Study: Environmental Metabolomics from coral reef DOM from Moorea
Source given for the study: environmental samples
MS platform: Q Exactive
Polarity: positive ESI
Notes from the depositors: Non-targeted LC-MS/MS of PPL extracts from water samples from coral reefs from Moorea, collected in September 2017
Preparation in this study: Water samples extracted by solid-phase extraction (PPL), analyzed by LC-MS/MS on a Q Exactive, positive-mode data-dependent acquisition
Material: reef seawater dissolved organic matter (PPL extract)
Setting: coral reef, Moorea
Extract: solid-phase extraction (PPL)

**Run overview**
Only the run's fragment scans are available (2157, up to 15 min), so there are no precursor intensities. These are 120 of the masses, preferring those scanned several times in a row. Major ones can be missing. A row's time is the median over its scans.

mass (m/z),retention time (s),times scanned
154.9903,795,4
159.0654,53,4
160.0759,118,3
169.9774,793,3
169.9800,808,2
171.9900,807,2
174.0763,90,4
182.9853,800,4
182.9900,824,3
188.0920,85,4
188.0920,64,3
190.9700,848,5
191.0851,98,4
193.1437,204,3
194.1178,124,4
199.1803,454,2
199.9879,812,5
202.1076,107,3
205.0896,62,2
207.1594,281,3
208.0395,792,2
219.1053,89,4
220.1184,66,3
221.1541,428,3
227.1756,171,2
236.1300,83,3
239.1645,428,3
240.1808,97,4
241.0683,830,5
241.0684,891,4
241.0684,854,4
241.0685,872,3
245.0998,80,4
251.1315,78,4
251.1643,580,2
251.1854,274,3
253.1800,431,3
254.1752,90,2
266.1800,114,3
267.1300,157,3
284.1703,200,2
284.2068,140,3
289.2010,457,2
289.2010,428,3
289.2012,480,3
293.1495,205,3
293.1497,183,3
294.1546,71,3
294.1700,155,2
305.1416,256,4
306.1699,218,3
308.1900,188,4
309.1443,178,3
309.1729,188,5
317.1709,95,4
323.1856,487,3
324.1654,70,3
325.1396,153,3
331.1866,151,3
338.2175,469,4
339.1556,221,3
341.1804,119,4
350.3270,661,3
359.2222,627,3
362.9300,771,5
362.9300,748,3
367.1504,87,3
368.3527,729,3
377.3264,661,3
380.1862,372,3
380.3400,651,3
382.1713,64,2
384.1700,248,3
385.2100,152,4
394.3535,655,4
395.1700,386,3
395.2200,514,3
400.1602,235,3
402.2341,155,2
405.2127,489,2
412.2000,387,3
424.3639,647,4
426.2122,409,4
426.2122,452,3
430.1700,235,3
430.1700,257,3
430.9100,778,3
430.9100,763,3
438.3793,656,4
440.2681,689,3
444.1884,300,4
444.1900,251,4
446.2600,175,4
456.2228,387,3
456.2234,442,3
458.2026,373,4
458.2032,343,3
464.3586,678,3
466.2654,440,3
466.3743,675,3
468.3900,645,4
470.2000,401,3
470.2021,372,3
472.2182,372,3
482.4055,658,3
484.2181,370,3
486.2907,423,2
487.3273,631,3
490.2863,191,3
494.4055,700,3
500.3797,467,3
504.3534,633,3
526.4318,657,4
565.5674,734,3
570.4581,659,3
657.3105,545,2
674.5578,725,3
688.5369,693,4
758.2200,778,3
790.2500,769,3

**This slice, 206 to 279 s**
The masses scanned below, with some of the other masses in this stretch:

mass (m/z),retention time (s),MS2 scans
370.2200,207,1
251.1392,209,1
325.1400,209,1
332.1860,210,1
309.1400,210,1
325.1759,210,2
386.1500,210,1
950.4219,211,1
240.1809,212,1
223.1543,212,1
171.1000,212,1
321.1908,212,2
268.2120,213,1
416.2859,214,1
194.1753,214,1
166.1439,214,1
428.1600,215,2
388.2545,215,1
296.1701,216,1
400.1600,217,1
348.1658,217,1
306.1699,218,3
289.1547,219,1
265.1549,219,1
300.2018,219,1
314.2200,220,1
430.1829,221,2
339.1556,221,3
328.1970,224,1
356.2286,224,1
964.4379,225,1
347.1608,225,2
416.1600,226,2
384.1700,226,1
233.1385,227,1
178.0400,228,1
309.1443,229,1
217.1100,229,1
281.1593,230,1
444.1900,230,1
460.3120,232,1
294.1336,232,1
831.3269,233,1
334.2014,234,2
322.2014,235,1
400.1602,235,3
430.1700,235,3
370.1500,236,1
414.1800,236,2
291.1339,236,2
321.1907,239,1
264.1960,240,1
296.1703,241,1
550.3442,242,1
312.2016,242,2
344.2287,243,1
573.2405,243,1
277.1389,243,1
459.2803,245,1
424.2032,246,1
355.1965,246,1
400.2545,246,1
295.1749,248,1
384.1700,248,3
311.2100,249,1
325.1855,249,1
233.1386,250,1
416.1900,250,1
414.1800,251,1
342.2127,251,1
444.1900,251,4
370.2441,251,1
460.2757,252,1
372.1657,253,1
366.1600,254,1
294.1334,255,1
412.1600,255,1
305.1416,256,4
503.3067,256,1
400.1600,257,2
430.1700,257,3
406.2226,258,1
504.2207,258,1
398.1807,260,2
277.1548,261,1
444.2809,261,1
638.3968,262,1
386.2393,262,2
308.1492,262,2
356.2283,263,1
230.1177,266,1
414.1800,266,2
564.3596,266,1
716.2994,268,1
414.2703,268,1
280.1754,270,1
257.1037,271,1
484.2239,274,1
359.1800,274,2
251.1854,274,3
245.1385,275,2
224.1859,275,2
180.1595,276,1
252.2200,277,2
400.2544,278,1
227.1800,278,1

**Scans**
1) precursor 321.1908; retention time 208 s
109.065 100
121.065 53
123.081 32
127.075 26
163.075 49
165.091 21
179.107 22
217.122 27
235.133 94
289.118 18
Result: Formula candidates: C15H29O7+, score 0.60. If right, neutral C15H28O7, [M+H]+. Assuming C15H29O7+: fragment formulas: 235.133 C14H19O3+, 217.122 C14H17O2+, 165.091 C10H13O2+, 163.075 C10H11O2+, 127.075 C7H11O2+, 123.081 C8H11O+, 121.065 C8H9O+, 109.065 C7H9O+. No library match.

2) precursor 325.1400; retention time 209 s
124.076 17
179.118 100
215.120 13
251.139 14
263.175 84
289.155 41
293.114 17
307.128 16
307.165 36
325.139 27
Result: Tentative composition C15H21N2O6+. This scan alone may not settle the call.

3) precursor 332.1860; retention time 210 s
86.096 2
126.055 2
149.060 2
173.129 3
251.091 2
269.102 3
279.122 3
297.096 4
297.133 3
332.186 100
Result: Fragments with one fitting formula: 173.129 C8H17N2O2+, 126.055 C6H8NO2+, 86.096 C5H12N+. Often a marker: 86.096 (leucine or isoleucine immonium); isomers are possible. No confident formula. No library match.

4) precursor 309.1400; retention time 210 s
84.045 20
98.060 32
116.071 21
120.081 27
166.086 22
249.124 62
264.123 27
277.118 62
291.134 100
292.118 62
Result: Likely metal adduct ion.

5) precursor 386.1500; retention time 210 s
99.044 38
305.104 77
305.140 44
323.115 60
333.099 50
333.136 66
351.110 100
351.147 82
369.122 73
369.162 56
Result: Probably not a sample metabolite as such: calcium adduct ion, CaC16H28NO7+.

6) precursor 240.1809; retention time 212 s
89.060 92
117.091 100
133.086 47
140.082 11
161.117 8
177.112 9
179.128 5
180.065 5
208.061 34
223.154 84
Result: [M+NH4]+ of C10H22O5; best candidate, uncertain: 3,6,9,12-Tetraoxatetradecan-1-ol, CCOCCOCCOCCOCCO. Class: Organooxygen compounds.
Peak assignments:
  89.060: C4H9O2+
  117.091: C6H13O2+
  161.117: C8H17O3+
  177.112: C8H17O4+
  179.128: C8H19O4+ (C2H7NO lost)
  223.154: C10H23O5+ (NH3 lost)
Ranked candidates for C10H22O5 [M+NH4]+:
  3,6,9,12-Tetraoxatetradecan-1-ol, CCOCCOCCOCCOCCO (0.68)
  something else (0.32)

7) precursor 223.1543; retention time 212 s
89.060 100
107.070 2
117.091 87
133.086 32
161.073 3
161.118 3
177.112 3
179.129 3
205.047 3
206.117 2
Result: Appears at about the same time as scan 6, and together they fit one molecule, C10H22O5, as [M+NH4]+ there and [M+H]+ here. [M+H]+ of C10H22O5; best candidate, uncertain: 3,6,9,12-Tetraoxatetradecan-1-ol, CCOCCOCCOCCOCCO. Class: Organooxygen compounds.
Peak assignments:
  89.060: C4H9O2+
  117.091: C6H13O2+
  133.086: C6H13O3+ (C4H10O2 lost)
Ranked candidates for C10H22O5 [M+H]+:
  3,6,9,12-Tetraoxatetradecan-1-ol, CCOCCOCCOCCOCCO (0.57)
  something else (0.43)

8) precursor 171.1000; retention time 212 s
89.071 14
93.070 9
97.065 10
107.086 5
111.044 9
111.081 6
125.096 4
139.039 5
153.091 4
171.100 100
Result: Fragments with one fitting formula: 153.091 C9H13O2+, 125.096 C8H13O+, 111.081 C7H11O+, 111.044 C6H7O2+, 107.086 C8H11+, 97.065 C6H9O+, 93.070 C7H9+. No confident formula. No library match.

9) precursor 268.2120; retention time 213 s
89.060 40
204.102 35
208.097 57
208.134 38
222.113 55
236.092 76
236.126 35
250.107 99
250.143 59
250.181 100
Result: Composition C12H30NO5+; not identified further. This scan alone may not settle the call.

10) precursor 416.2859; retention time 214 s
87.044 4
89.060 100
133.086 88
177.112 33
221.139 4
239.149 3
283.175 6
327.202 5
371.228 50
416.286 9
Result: C18H42NO9+; most likely C18H38O9 as [M+NH4]+. No structure assigned. Class: Organooxygen compounds.
Peak assignments:
  89.060: C4H9O2+
  133.086: C6H13O3+
  177.112: C8H17O4+
  221.139: C10H21O5+
  283.175: C12H27O7+
  327.202: C14H31O8+ (C4H11NO lost)
  371.228: C16H35O9+ (C2H7N lost)
  416.286: precursor
Ranked candidates for C18H38O9 [M+NH4]+:
  3,6,9,12,15,18,21,24-octaoxahexacosan-1-ol, CCOCCOCCOCCOCCOCCOCCOCCOCCO (0.41)
  something else (0.59)

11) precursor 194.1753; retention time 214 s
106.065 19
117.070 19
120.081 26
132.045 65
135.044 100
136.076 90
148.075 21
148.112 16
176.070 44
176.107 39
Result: No confident formula. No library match.

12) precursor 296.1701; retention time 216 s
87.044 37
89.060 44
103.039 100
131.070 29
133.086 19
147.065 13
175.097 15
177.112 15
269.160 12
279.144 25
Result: [M+NH4]+ of C12H22O7; best candidate, uncertain: 1,4,7,10,13,16-hexaoxacyclooctadecan-2-one, O=C1COCCOCCOCCOCCOCCO1.
Peak assignments:
  87.044: C4H7O2+
  89.060: C4H9O2+
  103.039: C4H7O3+
  131.070: C6H11O3+
  133.086: C6H13O3+
  147.065: C6H11O4+
  175.097: C8H15O4+
  177.112: C8H17O4+
  269.160: C11H25O7+ (HCN lost)
  279.144: C12H23O7+ (NH3 lost)
Ranked candidates for C12H22O7 [M+NH4]+:
  1,4,7,10,13,16-hexaoxacyclooctadecan-2-one, O=C1COCCOCCOCCOCCOCCO1 (0.65)
  something else (0.35)

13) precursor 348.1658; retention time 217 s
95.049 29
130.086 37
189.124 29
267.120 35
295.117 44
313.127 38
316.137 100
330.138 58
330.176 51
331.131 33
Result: Composition C15H26NO8+; not identified further. This scan alone may not settle the call.
Peak assignments:
  95.049: C6H7O+
  295.117: C15H19O6+ (2 H2O + NH3 lost)

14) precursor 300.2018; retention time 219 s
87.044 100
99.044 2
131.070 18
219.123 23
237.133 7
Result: [M+NH4]+ of C12H26O7; best candidate, uncertain: Hexaethylene glycol, OCCOCCOCCOCCOCCOCCO.
Peak assignments:
  87.044: C4H7O2+
  131.070: C6H11O3+
  219.123: C10H19O5+
  237.133: C10H21O6+
Ranked candidates for C12H26O7 [M+NH4]+:
  Hexaethylene glycol, OCCOCCOCCOCCOCCOCCO (0.61)
  something else (0.39)

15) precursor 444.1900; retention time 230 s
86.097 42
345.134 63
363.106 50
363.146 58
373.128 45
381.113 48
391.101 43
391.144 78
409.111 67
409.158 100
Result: Fragments with one fitting formula: 86.097 C5H12N+. Often a marker: 86.097 (leucine or isoleucine immonium); isomers are possible. No confident formula. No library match.

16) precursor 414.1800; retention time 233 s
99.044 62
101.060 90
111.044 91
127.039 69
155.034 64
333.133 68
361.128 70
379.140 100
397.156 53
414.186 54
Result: Likely metal adduct ion. This scan alone may not settle the call.

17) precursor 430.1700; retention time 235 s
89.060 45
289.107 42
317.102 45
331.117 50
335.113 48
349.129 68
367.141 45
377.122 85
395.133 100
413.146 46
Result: Composition C19H28NO10+; not identified further.
Peak assignments:
  89.060: C4H9O2+
  289.107: C16H17O5+
  317.102: C17H17O6+
  331.117: C18H19O6+
  335.113: C17H19O7+
  349.129: C18H21O7+
  413.146: C19H25O10+ (NH3 lost)

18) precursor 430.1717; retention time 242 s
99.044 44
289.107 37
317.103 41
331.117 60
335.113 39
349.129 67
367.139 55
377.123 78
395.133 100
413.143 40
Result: Composition C19H28NO10+; not identified further.
Peak assignments:
  99.044: C5H7O2+
  289.107: C16H17O5+
  317.103: C17H17O6+
  331.117: C18H19O6+
  335.113: C17H19O7+
  349.129: C18H21O7+
  367.139: C18H23O8+ (CH5NO2 lost)
  377.123: C19H21O8+ (2 H2O + NH3 lost)

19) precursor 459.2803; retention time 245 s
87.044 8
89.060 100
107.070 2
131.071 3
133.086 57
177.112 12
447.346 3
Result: decaethylene glycol, OCCOCCOCCOCCOCCOCCOCCOCCOCCOCCO; C20H42O11, [M+H]+. No standard was run. Class: Organooxygen compounds.
Peak assignments:
  87.044: C4H7O2+
  89.060: C4H9O2+ (piece *CCOCCO)
  133.086: C6H13O3+ (piece *CCOCCOCCO)
  177.112: C8H17O4+ (piece *CCOCCOCCOCCO)
Ranked candidates for C20H42O11 [M+H]+:
  decaethylene glycol, OCCOCCOCCOCCOCCOCCOCCOCCOCCOCCO (0.91)
  something else (0.09)

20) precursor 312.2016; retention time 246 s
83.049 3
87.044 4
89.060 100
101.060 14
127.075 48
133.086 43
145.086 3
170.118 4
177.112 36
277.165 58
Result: C13H30NO7+; most likely C13H26O7 as [M+NH4]+. No structure assigned.
Peak assignments:
  89.060: C4H9O2+
  101.060: C5H9O2+
  127.075: C7H11O2+
  133.086: C6H13O3+
  177.112: C8H17O4+
  277.165: C13H25O6+ (H2O + NH3 lost)

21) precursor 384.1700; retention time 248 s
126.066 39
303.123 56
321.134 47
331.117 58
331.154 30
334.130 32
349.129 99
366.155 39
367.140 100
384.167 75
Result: Fragments with one fitting formula: 126.066 C5H8N3O+. No confident formula. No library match.

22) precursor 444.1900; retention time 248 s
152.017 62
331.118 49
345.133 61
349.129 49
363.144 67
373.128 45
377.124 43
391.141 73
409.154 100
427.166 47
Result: No confident formula. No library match.

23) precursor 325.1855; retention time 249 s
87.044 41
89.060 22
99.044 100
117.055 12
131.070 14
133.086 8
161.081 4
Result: C14H29O8+; most likely C14H28O8 as [M+H]+. No structure assigned.
Peak assignments:
  87.044: C4H7O2+
  89.060: C4H9O2+
  99.044: C5H7O2+
  117.055: C5H9O3+
  131.070: C6H11O3+
  133.086: C6H13O3+
Ranked candidates for C14H28O8 [M+H]+:
  COC(=O)CCOCCOCCOCCOCCOCCO (0.14)
  something else (0.86)

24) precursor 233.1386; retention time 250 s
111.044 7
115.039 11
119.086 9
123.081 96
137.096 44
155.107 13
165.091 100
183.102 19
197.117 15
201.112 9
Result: C11H21O5+; most likely C11H20O5 as [M+H]+. No structure assigned.
Peak assignments:
  111.044: C6H7O2+
  115.039: C5H7O3+
  119.086: C9H11+
  123.081: C8H11O+
  137.096: C9H13O+
  155.107: C9H15O2+ (C2H6O3 lost)
  165.091: C10H13O2+
  183.102: C10H15O3+
  197.117: C11H17O3+ (2 H2O lost)
  201.112: C10H17O4+ (CH4O lost)

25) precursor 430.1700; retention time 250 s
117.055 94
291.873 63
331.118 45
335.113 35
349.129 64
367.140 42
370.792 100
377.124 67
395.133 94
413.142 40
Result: Composition C19H28NO10+; not identified further.
Peak assignments:
  117.055: C5H9O3+
  331.118: C18H19O6+
  335.113: C17H19O7+
  349.129: C18H21O7+
  367.140: C18H23O8+ (CH5NO2 lost)
  377.124: C19H21O8+ (2 H2O + NH3 lost)
  395.133: C19H23O9+ (H2O + NH3 lost)

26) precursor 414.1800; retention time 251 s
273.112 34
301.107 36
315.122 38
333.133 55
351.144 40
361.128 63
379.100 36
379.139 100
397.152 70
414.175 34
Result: Likely metal adduct ion.

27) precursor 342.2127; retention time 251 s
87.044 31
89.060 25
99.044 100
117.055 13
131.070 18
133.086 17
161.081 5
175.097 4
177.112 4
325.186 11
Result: Appears at about the same time as scan 23, and the two masses fit one molecule, C14H28O8, as [M+H]+ there and [M+NH4]+ here. So this ion is probably C14H32NO8+.
Peak assignments:
  87.044: C4H7O2+
  89.060: C4H9O2+
  99.044: C5H7O2+
  117.055: C5H9O3+
  131.070: C6H11O3+
  133.086: C6H13O3+
  161.081: C7H13O4+
  175.097: C8H15O4+
  177.112: C8H17O4+
  325.186: C14H29O8+ (NH3 lost)
Ranked candidates for C14H28O8 [M+NH4]+:
  COC(=O)CCOCCOCCOCCOCCOCCO (0.23)
  something else (0.77)

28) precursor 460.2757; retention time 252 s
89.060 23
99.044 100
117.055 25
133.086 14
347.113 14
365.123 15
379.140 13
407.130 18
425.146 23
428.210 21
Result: C19H42NO11+; most likely C19H38O11 as [M+NH4]+. No structure assigned.
Peak assignments:
  89.060: C4H9O2+
  99.044: C5H7O2+
  117.055: C5H9O3+
  133.086: C6H13O3+
Ranked candidates for C19H38O11 [M+NH4]+:
  O=C(O)CCOCCOCCOCCOCCOCCOCCOCCOCCO (0.10)
  something else (0.90)

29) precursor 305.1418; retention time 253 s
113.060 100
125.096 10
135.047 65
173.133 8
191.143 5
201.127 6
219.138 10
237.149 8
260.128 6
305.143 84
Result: Tentative composition C14H25O5S+. This scan alone may not settle the call.
Peak assignments:
  113.060: C6H9O2+
  125.096: C8H13O+
  135.047: C5H11O2S+
  173.133: C13H17+
  191.143: C13H19O+
  201.127: C14H17O+
  219.138: C14H19O2+
  237.149: C14H21O3+
  305.143: precursor

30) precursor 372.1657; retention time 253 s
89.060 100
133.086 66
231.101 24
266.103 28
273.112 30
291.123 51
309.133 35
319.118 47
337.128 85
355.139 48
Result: Composition C17H26NO8+; not identified further.
Peak assignments:
  89.060: C4H9O2+
  133.086: C6H13O3+
  231.101: C14H15O3+
  266.103: C13H16NO5+
  273.112: C16H17O4+
  291.123: C16H19O5+
  309.133: C16H21O6+ (CH5NO2 lost)
  319.118: C17H19O6+ (2 H2O + NH3 lost)
  337.128: C17H21O7+ (H2O + NH3 lost)
  355.139: C17H23O8+ (NH3 lost)

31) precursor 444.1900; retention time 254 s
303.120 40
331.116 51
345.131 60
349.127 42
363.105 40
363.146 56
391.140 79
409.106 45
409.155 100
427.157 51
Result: No confident formula. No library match.

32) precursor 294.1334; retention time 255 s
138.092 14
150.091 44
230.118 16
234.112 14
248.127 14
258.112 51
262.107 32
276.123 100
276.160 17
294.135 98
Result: Composition C15H20NO5+; not identified further.
Peak assignments:
  138.092: C8H12NO+
  150.091: C9H12NO+
  230.118: C14H16NO2+ (CH2O2 + H2O lost)
  234.112: C13H16NO3+ (C2H4O2 lost)
  258.112: C15H16NO3+ (2 H2O lost)
  262.107: C14H16NO4+ (CH4O lost)
  276.123: C15H18NO4+ (H2O lost)
  294.135: precursor

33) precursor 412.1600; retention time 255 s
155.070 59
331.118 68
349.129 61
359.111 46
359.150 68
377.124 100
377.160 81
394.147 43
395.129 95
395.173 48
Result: Composition C19H26NO9+; not identified further.
Peak assignments:
  155.070: C8H11O3+
  331.118: C18H19O6+
  349.129: C18H21O7+ (CH5NO2 lost)
  377.124: C19H21O8+ (H2O + NH3 lost)

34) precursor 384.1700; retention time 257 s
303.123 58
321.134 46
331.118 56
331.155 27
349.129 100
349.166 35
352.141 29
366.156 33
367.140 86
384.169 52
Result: Likely metal adduct ion.

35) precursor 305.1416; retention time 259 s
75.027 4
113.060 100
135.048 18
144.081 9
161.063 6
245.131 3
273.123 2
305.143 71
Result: Tentative composition C14H25O5S+.
Peak assignments:
  75.027: C3H7S+
  113.060: C6H9O2+
  135.048: C5H11O2S+
  161.063: C7H13O2S+
  305.143: precursor

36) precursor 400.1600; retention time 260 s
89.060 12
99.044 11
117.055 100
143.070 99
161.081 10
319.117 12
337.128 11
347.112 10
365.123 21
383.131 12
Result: C18H26NO9+; most likely C18H22O9 as [M+NH4]+. No structure assigned.
Peak assignments:
  89.060: C4H9O2+
  99.044: C5H7O2+
  117.055: C5H9O3+
  143.070: C7H11O3+
  161.081: C7H13O4+
  337.128: C17H21O7+ (CH5NO2 lost)
  347.112: C18H19O7+ (2 H2O + NH3 lost)
  365.123: C18H21O8+ (H2O + NH3 lost)

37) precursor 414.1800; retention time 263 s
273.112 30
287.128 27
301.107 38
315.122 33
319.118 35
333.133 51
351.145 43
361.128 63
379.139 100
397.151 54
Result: Likely metal adduct ion.

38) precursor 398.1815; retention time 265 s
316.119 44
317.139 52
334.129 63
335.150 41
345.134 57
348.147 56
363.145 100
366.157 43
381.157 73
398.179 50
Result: Tentative composition C19H28NO8+. This ion alone may not settle the call.
Peak assignments:
  317.139: C18H21O5+
  334.129: C17H20NO6+
  335.150: C18H23O6+ (CH5NO2 lost)
  345.134: C19H21O6+ (2 H2O + NH3 lost)
  363.145: C19H23O7+ (H2O + NH3 lost)
  398.179: precursor

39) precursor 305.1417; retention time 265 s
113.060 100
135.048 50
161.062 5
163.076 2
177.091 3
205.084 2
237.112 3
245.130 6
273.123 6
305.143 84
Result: Tentative composition C14H25O5S+.
Peak assignments:
  113.060: C6H9O2+
  135.048: C5H11O2S+
  161.062: C7H13O2S+
  305.143: precursor

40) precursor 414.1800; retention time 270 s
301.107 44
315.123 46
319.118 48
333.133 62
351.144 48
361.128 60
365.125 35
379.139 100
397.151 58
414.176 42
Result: Likely metal adduct ion.

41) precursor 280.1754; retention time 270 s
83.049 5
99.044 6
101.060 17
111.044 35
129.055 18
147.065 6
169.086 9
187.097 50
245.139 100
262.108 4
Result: Tentatively bis(2-hydroxypropyl) hexanedioate, CC(O)COC(=O)CCCCC(=O)OCC(C)O or a related isomer (C12H22O6, [M+NH4]+). Class: Fatty Acyls.
Peak assignments:
  83.049: C5H7O+
  99.044: C5H7O2+
  101.060: C5H9O2+
  111.044: C6H7O2+
  129.055: C6H9O3+
  147.065: C6H11O4+
  169.086: C9H13O3+
  187.097: C9H15O4+
  245.139: C12H21O5+ (H2O + NH3 lost)
Ranked candidates for C12H22O6 [M+NH4]+:
  bis(2-hydroxypropyl) hexanedioate, CC(O)COC(=O)CCCCC(=O)OCC(C)O (0.39)
  bis(1-hydroxypropan-2-yl) hexanedioate, CC(CO)OC(=O)CCCCC(=O)OC(C)CO (0.07)
  bis(3-hydroxypropyl) hexanedioate, O=C(CCCCC(=O)OCCCO)OCCCO (0.04)
  something else (0.50)

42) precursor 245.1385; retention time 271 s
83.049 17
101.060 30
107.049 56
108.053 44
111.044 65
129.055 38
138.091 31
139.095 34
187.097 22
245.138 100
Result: Comes out with scan 41, and the two masses fit one molecule, C12H22O6, as [M+NH4]+ there and [M+H-H2O]+ here. The ion is then C12H21O5+.
Peak assignments:
  83.049: C5H7O+
  101.060: C5H9O2+
  107.049: C7H7O+
  111.044: C6H7O2+
  129.055: C6H9O3+
  187.097: C9H15O4+ (C3H6O lost)
  245.138: precursor

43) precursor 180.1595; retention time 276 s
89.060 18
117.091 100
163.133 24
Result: [M+NH4]+ of C8H18O3; best candidate, uncertain: Diethylene glycol diethyl ether, CCOCCOCCOCC.
Peak assignments:
  89.060: C4H9O2+
  117.091: C6H13O2+
  163.133: C8H19O3+ (NH3 lost)
Ranked candidates for C8H18O3 [M+NH4]+:
  Diethylene glycol diethyl ether, CCOCCOCCOCC (0.54)
  2,2-diethoxy-1-methoxypropane, CCOC(C)(COC)OCC (0.11)
  1,1,2-triethoxyethane, CCOCC(OCC)OCC (0.03)
  1,1-diethoxy-2-methoxypropane, CCOC(OCC)C(C)OC (0.03)
  something else (0.29)

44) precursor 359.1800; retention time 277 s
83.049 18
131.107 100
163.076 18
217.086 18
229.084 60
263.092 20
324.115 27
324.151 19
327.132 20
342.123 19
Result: Fragments with one fitting formula: 131.107 C7H15O2+, 83.049 C5H7O+. No confident formula. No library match.

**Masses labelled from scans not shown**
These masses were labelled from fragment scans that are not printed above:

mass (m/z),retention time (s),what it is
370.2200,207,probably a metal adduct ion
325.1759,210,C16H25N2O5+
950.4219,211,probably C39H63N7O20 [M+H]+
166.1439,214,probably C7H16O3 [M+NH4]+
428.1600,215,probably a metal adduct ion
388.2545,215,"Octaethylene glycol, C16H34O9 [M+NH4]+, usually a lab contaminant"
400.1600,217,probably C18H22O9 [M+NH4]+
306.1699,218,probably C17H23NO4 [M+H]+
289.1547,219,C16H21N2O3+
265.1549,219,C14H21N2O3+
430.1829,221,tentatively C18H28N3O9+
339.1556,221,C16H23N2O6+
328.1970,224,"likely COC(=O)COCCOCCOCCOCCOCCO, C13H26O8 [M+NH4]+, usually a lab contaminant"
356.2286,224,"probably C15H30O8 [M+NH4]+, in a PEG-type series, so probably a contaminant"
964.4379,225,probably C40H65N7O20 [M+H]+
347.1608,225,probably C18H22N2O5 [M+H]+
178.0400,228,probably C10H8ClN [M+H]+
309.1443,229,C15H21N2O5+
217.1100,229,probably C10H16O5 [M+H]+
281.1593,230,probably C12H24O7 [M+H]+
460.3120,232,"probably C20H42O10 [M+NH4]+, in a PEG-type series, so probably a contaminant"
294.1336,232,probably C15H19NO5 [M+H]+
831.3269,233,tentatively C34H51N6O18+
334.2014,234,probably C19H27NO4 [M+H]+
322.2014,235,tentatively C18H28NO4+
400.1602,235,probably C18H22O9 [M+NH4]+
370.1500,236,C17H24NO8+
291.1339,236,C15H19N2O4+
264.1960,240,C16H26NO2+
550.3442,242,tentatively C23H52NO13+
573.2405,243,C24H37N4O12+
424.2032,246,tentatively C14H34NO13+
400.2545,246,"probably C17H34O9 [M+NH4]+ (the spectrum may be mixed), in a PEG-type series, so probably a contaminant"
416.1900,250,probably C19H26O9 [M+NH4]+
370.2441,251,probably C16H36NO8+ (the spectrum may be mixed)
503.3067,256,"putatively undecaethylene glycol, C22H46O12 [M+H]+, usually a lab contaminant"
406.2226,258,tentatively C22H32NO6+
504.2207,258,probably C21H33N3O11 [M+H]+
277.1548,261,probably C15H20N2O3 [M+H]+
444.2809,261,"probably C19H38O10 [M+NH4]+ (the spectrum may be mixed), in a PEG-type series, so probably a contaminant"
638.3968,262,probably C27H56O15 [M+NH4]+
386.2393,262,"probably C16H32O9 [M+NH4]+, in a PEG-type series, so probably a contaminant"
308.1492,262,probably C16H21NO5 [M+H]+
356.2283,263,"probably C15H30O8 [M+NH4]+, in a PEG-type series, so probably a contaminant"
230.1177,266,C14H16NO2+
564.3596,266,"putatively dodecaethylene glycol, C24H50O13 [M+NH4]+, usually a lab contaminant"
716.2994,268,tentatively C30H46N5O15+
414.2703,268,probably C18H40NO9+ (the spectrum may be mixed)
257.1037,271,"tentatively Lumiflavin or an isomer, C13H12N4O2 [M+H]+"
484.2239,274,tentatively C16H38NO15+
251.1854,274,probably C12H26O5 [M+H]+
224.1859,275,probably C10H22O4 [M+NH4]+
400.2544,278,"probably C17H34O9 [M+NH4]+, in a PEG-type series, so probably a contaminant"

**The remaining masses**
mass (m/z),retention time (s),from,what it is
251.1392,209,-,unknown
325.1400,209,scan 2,tentatively C15H21N2O6+
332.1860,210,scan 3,unknown
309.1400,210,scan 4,probably a metal adduct ion
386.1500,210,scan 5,probably a calcium adduct ion
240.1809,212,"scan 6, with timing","probably [M+NH4]+ of the molecule that gives 223.1543 (tentatively 3,6,9,12-Tetraoxatetradecan-1-ol), usually a lab contaminant"
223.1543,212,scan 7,"tentatively 3,6,9,12-Tetraoxatetradecan-1-ol, C10H22O5 [M+H]+, usually a lab contaminant"
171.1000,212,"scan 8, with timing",probably [M+Na]+ of the molecule that gives 166.1439 (C7H16O3)
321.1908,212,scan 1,unknown
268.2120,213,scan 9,probably C12H30NO5+
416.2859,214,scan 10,"probably C18H38O9 [M+NH4]+, in a PEG-type series, so probably a contaminant"
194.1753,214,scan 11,unknown
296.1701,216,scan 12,"tentatively 1,4,7,10,13,16-hexaoxacyclooctadecan-2-one, C12H22O7 [M+NH4]+, usually a lab contaminant"
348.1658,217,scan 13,probably C15H26NO8+
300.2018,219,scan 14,"tentatively Hexaethylene glycol, C12H26O7 [M+NH4]+, usually a lab contaminant"
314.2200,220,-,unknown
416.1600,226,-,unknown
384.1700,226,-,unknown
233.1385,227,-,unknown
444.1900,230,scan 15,unknown
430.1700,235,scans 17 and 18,C19H28NO10+
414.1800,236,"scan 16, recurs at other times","probably a metal adduct ion (perhaps background, or a peak's tail)"
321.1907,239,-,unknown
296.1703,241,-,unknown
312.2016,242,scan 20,"probably C13H26O7 [M+NH4]+, in a PEG-type series, so probably a contaminant"
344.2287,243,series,"probably an ethoxylated polymer, one of a series 44.026 Da apart in neutral mass"
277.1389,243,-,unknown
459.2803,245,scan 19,"decaethylene glycol, C20H42O11 [M+H]+, usually a lab contaminant"
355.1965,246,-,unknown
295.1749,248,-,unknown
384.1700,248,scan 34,probably a metal adduct ion
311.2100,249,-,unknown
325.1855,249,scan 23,probably C14H28O8 [M+H]+
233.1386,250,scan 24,probably C11H20O5 [M+H]+
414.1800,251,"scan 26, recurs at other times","probably a metal adduct ion (perhaps background, or a peak's tail)"
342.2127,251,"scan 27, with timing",probably [M+NH4]+ of the molecule that gives 325.1855 (C14H28O8)
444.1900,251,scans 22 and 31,unknown
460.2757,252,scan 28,"probably C19H38O11 [M+NH4]+, in a PEG-type series, so probably a contaminant"
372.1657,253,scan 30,C17H26NO8+
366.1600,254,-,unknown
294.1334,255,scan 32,C15H20NO5+
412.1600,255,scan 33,C19H26NO9+
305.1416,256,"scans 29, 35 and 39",tentatively C14H25O5S+
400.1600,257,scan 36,probably C18H22O9 [M+NH4]+
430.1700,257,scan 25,C19H28NO10+
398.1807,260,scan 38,tentatively C19H28NO8+
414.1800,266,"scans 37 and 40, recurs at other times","probably a metal adduct ion (perhaps background, or a peak's tail)"
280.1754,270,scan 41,"tentatively bis(2-hydroxypropyl) hexanedioate or an isomer, C12H22O6 [M+NH4]+, usually a lab contaminant"
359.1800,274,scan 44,unknown
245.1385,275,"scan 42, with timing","probably [M+H-H2O]+ of the molecule that gives 280.1754 (tentatively bis(2-hydroxypropyl) hexanedioate or an isomer), usually a lab contaminant"
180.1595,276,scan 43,"tentatively Diethylene glycol diethyl ether, C8H18O3 [M+NH4]+, usually a lab contaminant"
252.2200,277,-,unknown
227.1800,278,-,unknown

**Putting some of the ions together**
- At 212 s, 2 masses probably come from one molecule, tentatively 3,6,9,12-Tetraoxatetradecan-1-ol (C10H22O5), usually a lab contaminant: 223.1543 [M+H]+ and 240.1809 [M+NH4]+.
- At 214 s, 2 masses probably come from one molecule, C7H16O3: 166.1439 [M+NH4]+ and 171.1000 [M+Na]+.
- At 249 s, 2 masses probably come from one molecule, C14H28O8: 325.1855 [M+H]+ and 342.2127 [M+NH4]+.
- At 270 s, 2 masses probably come from one molecule, tentatively bis(2-hydroxypropyl) hexanedioate or an isomer (C12H22O6), usually a lab contaminant: 280.1754 [M+NH4]+ and 245.1385 [M+H-H2O]+.